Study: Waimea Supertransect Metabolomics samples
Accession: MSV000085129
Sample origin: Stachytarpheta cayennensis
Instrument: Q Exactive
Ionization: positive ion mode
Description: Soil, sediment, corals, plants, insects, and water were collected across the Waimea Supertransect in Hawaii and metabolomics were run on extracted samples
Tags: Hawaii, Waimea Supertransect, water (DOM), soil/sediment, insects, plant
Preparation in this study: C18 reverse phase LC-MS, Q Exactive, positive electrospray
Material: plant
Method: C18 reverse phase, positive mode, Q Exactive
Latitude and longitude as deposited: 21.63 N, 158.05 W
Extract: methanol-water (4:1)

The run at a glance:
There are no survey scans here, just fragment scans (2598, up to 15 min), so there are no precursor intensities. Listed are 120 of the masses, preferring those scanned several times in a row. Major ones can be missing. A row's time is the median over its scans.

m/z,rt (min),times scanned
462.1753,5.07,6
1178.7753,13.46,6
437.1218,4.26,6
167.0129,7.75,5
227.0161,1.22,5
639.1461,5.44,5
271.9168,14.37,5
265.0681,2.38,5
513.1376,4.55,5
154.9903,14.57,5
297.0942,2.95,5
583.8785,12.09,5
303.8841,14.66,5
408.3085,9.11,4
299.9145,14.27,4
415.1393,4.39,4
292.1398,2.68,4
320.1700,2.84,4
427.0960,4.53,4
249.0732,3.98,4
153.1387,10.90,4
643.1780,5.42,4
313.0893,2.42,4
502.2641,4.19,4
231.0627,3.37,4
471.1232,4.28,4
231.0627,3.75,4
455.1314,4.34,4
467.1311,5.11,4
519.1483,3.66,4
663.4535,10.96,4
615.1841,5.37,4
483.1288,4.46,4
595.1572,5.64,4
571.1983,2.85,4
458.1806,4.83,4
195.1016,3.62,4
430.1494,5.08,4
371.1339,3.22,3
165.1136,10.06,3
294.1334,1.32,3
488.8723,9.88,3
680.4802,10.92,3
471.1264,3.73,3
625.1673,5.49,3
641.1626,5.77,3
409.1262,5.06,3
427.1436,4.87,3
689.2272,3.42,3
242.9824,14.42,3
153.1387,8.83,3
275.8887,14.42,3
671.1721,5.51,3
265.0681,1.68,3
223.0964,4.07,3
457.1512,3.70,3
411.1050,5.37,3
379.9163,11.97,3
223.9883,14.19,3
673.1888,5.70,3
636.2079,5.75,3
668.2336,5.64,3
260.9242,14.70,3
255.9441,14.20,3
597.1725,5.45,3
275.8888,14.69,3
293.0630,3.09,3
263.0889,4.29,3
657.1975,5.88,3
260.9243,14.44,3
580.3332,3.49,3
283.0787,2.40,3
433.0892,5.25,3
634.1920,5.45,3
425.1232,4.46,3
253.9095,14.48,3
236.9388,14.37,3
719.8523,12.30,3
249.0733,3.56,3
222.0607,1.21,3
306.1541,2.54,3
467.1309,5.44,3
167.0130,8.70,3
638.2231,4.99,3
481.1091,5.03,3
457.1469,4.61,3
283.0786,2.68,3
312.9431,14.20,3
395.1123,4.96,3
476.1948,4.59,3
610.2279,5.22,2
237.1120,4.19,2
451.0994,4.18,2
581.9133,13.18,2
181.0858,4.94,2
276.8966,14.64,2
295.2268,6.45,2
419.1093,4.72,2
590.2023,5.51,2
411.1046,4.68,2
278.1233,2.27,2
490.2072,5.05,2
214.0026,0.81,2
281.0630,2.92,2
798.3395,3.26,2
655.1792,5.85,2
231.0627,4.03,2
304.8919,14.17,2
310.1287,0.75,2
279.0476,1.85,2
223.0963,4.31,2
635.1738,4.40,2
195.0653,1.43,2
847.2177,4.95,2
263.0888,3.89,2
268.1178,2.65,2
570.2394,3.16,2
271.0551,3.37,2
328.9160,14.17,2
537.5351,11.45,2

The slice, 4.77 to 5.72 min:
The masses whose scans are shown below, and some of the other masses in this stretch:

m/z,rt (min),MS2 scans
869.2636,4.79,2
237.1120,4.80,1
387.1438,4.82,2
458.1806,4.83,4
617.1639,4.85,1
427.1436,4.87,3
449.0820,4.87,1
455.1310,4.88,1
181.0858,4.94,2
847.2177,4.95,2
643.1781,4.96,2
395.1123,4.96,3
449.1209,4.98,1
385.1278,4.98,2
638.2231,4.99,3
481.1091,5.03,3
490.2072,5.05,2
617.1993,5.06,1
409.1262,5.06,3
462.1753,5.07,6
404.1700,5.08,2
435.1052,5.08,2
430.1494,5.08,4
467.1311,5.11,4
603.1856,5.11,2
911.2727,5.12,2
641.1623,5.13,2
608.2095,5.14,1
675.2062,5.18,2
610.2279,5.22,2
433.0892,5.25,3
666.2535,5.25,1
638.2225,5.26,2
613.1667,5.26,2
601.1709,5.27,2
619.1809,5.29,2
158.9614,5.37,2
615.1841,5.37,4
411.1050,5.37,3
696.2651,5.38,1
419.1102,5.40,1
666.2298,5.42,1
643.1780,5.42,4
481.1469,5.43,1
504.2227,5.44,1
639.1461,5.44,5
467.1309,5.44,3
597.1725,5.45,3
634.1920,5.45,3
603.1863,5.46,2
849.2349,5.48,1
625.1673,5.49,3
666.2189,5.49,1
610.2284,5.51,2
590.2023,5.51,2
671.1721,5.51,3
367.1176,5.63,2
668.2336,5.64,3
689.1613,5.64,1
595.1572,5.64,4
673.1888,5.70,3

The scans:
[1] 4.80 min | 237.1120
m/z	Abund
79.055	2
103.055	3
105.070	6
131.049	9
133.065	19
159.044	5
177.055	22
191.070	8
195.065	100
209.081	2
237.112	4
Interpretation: Ion C13H17O4+, likely [M+H]+ of C13H16O4; structure open. Estimated probability 0.90.
Annotated peaks:
105.070 C8H9+
131.049 C9H7O+
133.065 C9H9O+
159.044 C10H7O2+
177.055 C10H9O3+
191.070 C11H11O3+
195.065 C10H11O4+
237.112 C13H17O4+ (precursor)

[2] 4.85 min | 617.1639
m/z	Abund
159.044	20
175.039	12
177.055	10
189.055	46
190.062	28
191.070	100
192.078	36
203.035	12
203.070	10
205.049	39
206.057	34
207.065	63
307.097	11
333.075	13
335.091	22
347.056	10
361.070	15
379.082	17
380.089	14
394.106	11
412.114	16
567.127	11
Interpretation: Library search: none. Candidate ion formulas, none certain: C31H30NaO12+ 0.11.

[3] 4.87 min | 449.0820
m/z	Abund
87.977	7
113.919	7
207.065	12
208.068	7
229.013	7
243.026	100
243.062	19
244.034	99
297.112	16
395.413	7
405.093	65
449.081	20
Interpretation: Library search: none. Formula: undetermined. Precursor loses CO2 to 405.093.

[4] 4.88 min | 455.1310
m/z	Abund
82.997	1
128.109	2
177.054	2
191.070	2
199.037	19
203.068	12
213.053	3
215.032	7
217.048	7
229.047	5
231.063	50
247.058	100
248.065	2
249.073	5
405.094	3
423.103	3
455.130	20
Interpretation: Ion C22H24NaO9+, likely [M+Na]+ of C22H24O9; structure open. Estimated probability 0.99.
Annotated peaks:
199.037 C10H8NaO3+
203.068 C10H12NaO3+
215.032 C10H8NaO4+
217.048 C10H10NaO4+
229.047 C11H10NaO4+
231.063 C11H12NaO4+
247.058 C11H12NaO5+
249.073 C11H14NaO5+
455.130 C22H24NaO9+ (precursor)

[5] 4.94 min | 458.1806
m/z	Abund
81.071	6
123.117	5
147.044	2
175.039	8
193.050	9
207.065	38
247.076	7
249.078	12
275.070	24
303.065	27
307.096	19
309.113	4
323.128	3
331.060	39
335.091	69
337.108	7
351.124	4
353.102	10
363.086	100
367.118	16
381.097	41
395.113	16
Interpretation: Ion C24H28NO8+, likely [M+NH4]+ of C24H24O8; structure open. Estimated probability 0.91.
Annotated peaks:
81.071 C6H9+
123.117 C9H15+
175.039 C10H7O3+
193.050 C10H9O4+
207.065 C11H11O4+
247.076 C17H11O2+
249.078 C16H11NO2+•
337.108 C20H17O5+
351.124 C21H19O5+
353.102 C20H17O6+
363.086 C21H15O6+
367.118 C21H19O6+
381.097 C21H17O7+
395.113 C22H19O7+

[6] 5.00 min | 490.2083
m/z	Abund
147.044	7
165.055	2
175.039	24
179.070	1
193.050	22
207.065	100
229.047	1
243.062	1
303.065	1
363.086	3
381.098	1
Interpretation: Ion formula probably C25H32NO9+. Estimated probability 0.51.
Annotated peaks:
147.044 C9H7O2+
175.039 C10H7O3+
193.050 C10H9O4+
207.065 C11H11O4+

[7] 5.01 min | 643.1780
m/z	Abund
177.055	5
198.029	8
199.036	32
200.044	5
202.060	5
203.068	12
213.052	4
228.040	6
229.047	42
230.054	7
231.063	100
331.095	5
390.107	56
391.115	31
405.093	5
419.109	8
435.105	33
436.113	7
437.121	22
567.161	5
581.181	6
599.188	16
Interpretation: Ion C33H32NaO12+, likely [M+Na]+ of C33H32O12; structure open. Estimated probability 0.92.
Annotated peaks:
177.055 C10H9O3+
199.036 C10H8NaO3+
203.068 C10H12NaO3+
229.047 C11H10NaO4+
231.063 C11H12NaO4+
331.095 C19H16NaO4+
390.107 C21H19NaO6+•
391.115 C21H20NaO6+
435.105 C22H20NaO8+
437.121 C22H22NaO8+
581.181 C32H30NaO9+
599.188 C32H32NaO10+
Possible structures for C33H32O12 [M+Na]+ (probability):
6% COC(=O)C=Cc1ccc(OC(=Cc2ccc(OC(=Cc3ccc(OC)c(OC)c3)C(=O)OC)c(OC)c2)C(=O)O)c(OC)c1 (in silico)
6% CCOC(=O)C=Cc1cc(OC)c(O)c(-c2cc(C=C(Oc3ccc(C=CC(=O)OC)cc3OC)C(=O)O)cc(OC)c2O)c1 (in silico)
88% not listed

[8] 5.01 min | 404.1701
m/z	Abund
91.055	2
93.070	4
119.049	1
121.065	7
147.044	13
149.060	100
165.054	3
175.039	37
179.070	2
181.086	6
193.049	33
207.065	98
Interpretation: Ion formula C21H26NO7+; adduct and structure open. Estimated probability 0.99.
Annotated peaks:
93.070 C7H9+
121.065 C8H9O+
147.044 C9H7O2+
149.060 C9H9O2+
175.039 C10H7O3+
181.086 C10H13O3+
193.049 C10H9O4+
207.065 C11H11O4+

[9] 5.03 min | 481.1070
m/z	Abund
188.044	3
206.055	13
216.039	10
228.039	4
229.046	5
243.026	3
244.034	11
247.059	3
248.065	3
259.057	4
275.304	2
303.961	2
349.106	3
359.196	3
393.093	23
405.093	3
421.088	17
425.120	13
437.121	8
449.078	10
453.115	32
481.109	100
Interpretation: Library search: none. Formula: undetermined. Precursor loses C2H4O2 to 421.088.

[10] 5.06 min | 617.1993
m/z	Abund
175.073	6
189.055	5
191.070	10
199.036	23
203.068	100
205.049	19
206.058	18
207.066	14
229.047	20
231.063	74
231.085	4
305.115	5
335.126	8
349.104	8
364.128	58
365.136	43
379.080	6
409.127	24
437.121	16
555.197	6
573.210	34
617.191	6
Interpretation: Ion C32H34NaO11+, likely [M+Na]+ of C32H34O11; structure open. Estimated probability 0.92.
Annotated peaks:
175.073 C9H12NaO2+
189.055 C11H9O3+
191.070 C11H11O3+
199.036 C10H8NaO3+
203.068 C10H12NaO3+
205.049 C11H9O4+
206.058 C11H10O4+•
207.066 C11H11O4+
231.063 C11H12NaO4+
231.085 C8H16NaO6+
305.115 C18H18NaO3+
335.126 C19H20NaO4+
364.128 C20H21NaO5+•
365.136 C20H22NaO5+
379.080 C19H16NaO7+
409.127 C21H22NaO7+
437.121 C22H22NaO8+
573.210 C31H34NaO9+

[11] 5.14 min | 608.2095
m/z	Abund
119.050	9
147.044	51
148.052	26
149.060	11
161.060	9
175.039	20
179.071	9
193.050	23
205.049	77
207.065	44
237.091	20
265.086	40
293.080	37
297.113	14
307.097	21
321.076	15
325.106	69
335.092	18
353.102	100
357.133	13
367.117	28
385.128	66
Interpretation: Ion C32H34NO11+, likely [M+NH4]+ of C32H30O11; structure open. Estimated probability 0.89.
Annotated peaks:
119.050 C8H7O+
147.044 C9H7O2+
148.052 C9H8O2+•
149.060 C9H9O2+
161.060 C10H9O2+
175.039 C10H7O3+
179.071 C10H11O3+
193.050 C10H9O4+
205.049 C11H9O4+
207.065 C11H11O4+
237.091 C16H13O2+
265.086 C17H13O3+
293.080 C18H13O4+
297.113 C18H17O4+
307.097 C19H15O4+
321.076 C19H13O5+
335.092 C20H15O5+
353.102 C20H17O6+
367.117 C21H19O6+
385.128 C21H21O7+

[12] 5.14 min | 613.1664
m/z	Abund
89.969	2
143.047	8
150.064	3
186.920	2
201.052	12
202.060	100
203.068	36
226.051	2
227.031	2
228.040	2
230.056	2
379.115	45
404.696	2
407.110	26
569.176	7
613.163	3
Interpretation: Ion C32H30NaO11+, likely [M+Na]+ of C32H30O11; structure open. This ion alone may not settle the call. Estimated probability 0.82.
Annotated peaks:
143.047 C8H8NaO+
201.052 C10H10NaO3+
202.060 C10H11NaO3+•
203.068 C10H12NaO3+
379.115 C20H20NaO6+
407.110 C21H20NaO7+
613.163 C32H30NaO11+ (precursor)

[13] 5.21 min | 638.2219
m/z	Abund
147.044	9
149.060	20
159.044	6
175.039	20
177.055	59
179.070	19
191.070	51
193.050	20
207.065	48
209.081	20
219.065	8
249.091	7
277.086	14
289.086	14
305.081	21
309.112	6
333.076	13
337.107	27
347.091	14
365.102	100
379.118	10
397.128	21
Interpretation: Ion C33H36NO12+, likely [M+NH4]+ of C33H32O12; structure open. Estimated probability 0.90.
Annotated peaks:
147.044 C9H7O2+
149.060 C9H9O2+
159.044 C10H7O2+
175.039 C10H7O3+
177.055 C10H9O3+
179.070 C10H11O3+
191.070 C11H11O3+
193.050 C10H9O4+
207.065 C11H11O4+
209.081 C11H13O4+
219.065 C12H11O4+
249.091 C17H13O2+
277.086 C18H13O3+
289.086 C19H13O3+
305.081 C19H13O4+
309.112 C19H17O4+
333.076 C20H13O5+
337.107 C20H17O5+
347.091 C21H15O5+
365.102 C21H17O6+
379.118 C22H19O6+
397.128 C22H21O7+

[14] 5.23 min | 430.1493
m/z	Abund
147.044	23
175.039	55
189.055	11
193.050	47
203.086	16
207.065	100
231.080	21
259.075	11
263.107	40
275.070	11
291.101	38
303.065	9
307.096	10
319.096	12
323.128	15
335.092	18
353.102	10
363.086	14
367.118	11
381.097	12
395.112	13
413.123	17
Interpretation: Ion formula probably C22H24NO8+. Estimated probability 0.90.
Annotated peaks:
147.044 C9H7O2+
175.039 C10H7O3+
189.055 C11H9O3+
193.050 C10H9O4+
203.086 C16H11+
207.065 C11H11O4+
231.080 C17H11O+
263.107 C18H15O2+
291.101 C19H15O3+
303.065 C19H11O4+
307.096 C19H15O4+
319.096 C20H15O4+
323.128 C20H19O4+
335.092 C20H15O5+
353.102 C20H17O6+
363.086 C21H15O6+
367.118 C21H19O6+
381.097 C21H17O7+
395.112 C22H19O7+
413.123 C22H21O8+

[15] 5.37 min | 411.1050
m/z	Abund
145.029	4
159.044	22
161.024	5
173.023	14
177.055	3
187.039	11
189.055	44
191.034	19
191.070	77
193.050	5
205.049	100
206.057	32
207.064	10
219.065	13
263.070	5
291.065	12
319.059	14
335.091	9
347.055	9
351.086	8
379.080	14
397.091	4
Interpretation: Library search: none. Formula: undetermined. Precursor loses CH4O to 379.080.

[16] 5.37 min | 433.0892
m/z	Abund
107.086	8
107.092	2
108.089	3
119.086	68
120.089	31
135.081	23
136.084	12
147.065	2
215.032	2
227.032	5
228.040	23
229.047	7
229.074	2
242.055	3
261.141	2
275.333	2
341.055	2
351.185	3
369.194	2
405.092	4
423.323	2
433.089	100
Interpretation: Ion C22H18NaO8+, likely [M+Na]+ of C22H18O8; structure open. Estimated probability 0.92.
Annotated peaks:
107.086 C8H11+
119.086 C9H11+
135.081 C9H11O+
227.032 C11H8NaO4+
228.040 C11H9NaO4+•
229.047 C11H10NaO4+
433.089 C22H18NaO8+ (precursor)

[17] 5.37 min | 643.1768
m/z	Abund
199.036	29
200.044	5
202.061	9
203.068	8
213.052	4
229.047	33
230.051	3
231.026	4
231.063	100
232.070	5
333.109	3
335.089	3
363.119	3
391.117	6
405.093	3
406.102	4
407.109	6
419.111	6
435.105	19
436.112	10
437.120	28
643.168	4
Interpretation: Ion C33H32NaO12+, likely [M+Na]+ of C33H32O12; structure open. Estimated probability 0.85.
Annotated peaks:
199.036 C10H8NaO3+
203.068 C10H12NaO3+
229.047 C11H10NaO4+
231.063 C11H12NaO4+
419.111 C22H20NaO7+
435.105 C22H20NaO8+
437.120 C31H17O3+

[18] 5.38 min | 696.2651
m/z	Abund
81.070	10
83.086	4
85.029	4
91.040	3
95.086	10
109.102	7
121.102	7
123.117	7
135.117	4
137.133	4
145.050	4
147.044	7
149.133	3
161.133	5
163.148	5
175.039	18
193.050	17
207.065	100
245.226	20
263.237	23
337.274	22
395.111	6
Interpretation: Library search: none. Candidate ion formulas, none certain: C36H42NO13+ 0.49. Fragments with one fitting formula: 123.117 C9H15+, 121.102 C9H13+, 109.102 C8H13+, 95.086 C7H11+, 81.070 C6H9+.

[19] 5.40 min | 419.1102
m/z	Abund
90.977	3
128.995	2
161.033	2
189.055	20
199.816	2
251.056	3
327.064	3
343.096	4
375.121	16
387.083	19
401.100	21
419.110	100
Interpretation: Ion formula C22H20NaO7+; adduct and structure open. Estimated probability 0.93.
Annotated peaks:
189.055 C11H9O3+
251.056 C12H11O6+
327.064 C19H12NaO4+
343.096 C20H16NaO4+
375.121 C21H20NaO5+
387.083 C21H16NaO6+
401.100 C22H18NaO6+
419.110 C22H20NaO7+ (precursor)

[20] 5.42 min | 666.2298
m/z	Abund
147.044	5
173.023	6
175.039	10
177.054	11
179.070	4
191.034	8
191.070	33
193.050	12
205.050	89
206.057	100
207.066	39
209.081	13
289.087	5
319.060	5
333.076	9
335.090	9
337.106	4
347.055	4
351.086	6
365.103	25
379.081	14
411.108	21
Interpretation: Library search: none. Candidate ion formulas, none certain: C33H36N3O12+ 0.14.

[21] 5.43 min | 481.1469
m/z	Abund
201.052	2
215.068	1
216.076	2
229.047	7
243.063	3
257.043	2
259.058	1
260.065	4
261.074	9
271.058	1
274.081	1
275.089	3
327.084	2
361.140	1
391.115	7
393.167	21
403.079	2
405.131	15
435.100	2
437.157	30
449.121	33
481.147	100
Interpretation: Ion C24H26NaO9+, likely [M+Na]+ of C24H26O9; structure open. Estimated probability 0.94.
Annotated peaks:
201.052 C10H10NaO3+
229.047 C11H10NaO4+
243.063 C12H12NaO4+
257.043 C12H10NaO5+
259.058 C12H12NaO5+
260.065 C12H13NaO5+•
261.074 C12H14NaO5+
275.089 C13H16NaO5+
327.084 C16H16NaO6+
391.115 C21H20NaO6+
393.167 C22H26NaO5+
405.131 C22H22NaO6+
437.157 C23H26NaO7+
449.121 C23H22NaO8+
481.147 C24H26NaO9+ (precursor)

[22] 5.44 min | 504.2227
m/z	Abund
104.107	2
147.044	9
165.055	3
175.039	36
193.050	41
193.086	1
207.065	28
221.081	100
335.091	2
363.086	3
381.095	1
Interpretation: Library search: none. Candidate ion formulas, none certain: C26H34NO9+ 0.89. If C26H34NO9+: assigned product ions: 221.081 C12H13O4+, 207.065 C11H11O4+, 193.050 C10H9O4+, 175.039 C10H7O3+, 147.044 C9H7O2+.

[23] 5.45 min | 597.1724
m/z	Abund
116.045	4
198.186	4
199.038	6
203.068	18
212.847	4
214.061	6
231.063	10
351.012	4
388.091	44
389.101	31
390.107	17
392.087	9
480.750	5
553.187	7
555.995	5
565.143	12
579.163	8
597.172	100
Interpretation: Ion formula probably C32H30NaO10+. This ion alone may not settle the call. Estimated probability 0.66.
Annotated peaks:
199.038 C10H8NaO3+
203.068 C10H12NaO3+
214.061 C11H11NaO3+•
231.063 C11H12NaO4+
389.101 C21H18NaO6+
390.107 C21H19NaO6+•
392.087 C20H17NaO7+•
553.187 C31H30NaO8+
579.163 C32H28NaO9+
597.172 C32H30NaO10+ (precursor)

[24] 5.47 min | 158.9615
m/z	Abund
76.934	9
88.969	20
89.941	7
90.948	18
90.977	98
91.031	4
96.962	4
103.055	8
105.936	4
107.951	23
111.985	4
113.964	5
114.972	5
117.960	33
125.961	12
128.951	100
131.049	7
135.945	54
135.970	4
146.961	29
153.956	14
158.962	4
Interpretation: Likely salt cluster ion. Estimated probability 0.80.

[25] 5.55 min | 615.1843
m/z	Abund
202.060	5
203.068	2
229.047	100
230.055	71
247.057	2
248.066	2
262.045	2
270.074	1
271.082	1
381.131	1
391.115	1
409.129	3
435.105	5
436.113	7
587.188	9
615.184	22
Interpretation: Ion formula probably C32H32NaO11+. Estimated probability 0.61.
Annotated peaks:
229.047 C11H10NaO4+
230.055 C11H11NaO4+•
435.105 C22H20NaO8+
587.188 C31H32NaO10+
615.184 C32H32NaO11+ (precursor)

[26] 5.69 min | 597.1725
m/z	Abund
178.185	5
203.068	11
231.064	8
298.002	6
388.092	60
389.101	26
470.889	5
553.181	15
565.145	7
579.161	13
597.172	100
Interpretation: Ion C32H30NaO10+, likely [M+Na]+ of C32H30O10; structure open. This ion alone may not settle the call. Estimated probability 0.73.
Annotated peaks:
203.068 C10H12NaO3+
231.064 C11H12NaO4+
388.092 C21H17NaO6+•
389.101 C21H18NaO6+
597.172 C32H30NaO10+ (precursor)

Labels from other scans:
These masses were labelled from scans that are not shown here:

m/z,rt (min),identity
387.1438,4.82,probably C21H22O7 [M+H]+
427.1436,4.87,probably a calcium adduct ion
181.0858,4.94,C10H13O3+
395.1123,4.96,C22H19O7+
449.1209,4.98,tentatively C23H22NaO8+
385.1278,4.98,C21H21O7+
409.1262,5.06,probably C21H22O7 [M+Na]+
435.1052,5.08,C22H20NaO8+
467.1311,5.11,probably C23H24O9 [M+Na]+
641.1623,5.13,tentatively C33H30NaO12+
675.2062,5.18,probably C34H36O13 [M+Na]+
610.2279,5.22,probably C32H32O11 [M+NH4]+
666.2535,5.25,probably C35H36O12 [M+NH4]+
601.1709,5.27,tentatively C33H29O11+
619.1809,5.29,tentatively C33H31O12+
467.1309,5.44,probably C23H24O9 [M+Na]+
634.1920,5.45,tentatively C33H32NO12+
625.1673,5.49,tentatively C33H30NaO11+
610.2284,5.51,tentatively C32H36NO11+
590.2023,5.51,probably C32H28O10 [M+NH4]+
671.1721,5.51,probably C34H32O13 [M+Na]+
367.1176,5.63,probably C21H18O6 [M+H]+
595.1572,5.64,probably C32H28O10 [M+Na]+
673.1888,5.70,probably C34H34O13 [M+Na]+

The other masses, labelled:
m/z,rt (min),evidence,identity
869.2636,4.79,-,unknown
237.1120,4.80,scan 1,probably C13H16O4 [M+H]+
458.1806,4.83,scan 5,probably C24H24O8 [M+NH4]+
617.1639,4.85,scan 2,unknown
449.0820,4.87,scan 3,unknown
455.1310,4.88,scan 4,probably C22H24O9 [M+Na]+
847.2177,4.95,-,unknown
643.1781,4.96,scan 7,probably C33H32O12 [M+Na]+
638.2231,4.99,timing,probably [M+NH4]+ of the molecule that gives 643.1781 (C33H32O12)
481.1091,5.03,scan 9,unknown
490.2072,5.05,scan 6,tentatively C25H32NO9+
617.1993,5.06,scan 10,probably C32H34O11 [M+Na]+
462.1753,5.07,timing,probably [M+NH4]+ of the molecule that gives 467.1311 (C23H24O9)
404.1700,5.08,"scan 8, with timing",probably [M+NH4]+ of the molecule that gives 409.1262 (C21H22O7)
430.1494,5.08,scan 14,tentatively C22H24NO8+
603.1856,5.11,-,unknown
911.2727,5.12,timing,probably [2M+Na]+ of the molecule that gives 467.1311 (C23H24O9)
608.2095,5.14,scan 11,probably C32H30O11 [M+NH4]+
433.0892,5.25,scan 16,probably C22H18O8 [M+Na]+
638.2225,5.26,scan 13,probably C33H32O12 [M+NH4]+
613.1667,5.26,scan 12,probably C32H30O11 [M+Na]+
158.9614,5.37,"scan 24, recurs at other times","probably a salt cluster ion (perhaps background, or a peak's tail)"
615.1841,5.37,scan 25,tentatively C32H32NaO11+
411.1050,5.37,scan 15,unknown
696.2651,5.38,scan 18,unknown
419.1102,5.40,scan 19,C22H20NaO7+
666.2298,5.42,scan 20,unknown
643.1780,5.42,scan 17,probably C33H32O12 [M+Na]+
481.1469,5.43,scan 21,probably C24H26O9 [M+Na]+
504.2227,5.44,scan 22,unknown
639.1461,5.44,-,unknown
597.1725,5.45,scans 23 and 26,probably C32H30O10 [M+Na]+
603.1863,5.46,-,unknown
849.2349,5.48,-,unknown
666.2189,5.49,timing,probably [M+NH4]+ of the molecule that gives 671.1721 (C34H32O13)
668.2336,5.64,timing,probably [M+NH4]+ of the molecule that gives 673.1888 (C34H34O13)
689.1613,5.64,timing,probably [M+K]+ of the molecule that gives 673.1888 (C34H34O13)

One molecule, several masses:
- At 4.96 min, 2 masses probably come from one molecule, C33H32O12: 643.1781 [M+Na]+ and 638.2231 [M+NH4]+.
- At 5.06 min, 2 masses probably come from one molecule, C21H22O7: 409.1262 [M+Na]+ and 404.1700 [M+NH4]+.
- At 5.11 min, 3 masses probably come from one molecule, C23H24O9: 467.1311 [M+Na]+, 462.1753 [M+NH4]+ and 911.2727 [2M+Na]+.
- At 5.51 min, 2 masses probably come from one molecule, C34H32O13: 671.1721 [M+Na]+ and 666.2189 [M+NH4]+.
- At 5.70 min, 3 masses probably come from one molecule, C34H34O13: 673.1888 [M+Na]+, 668.2336 [M+NH4]+ and 689.1613 [M+K]+.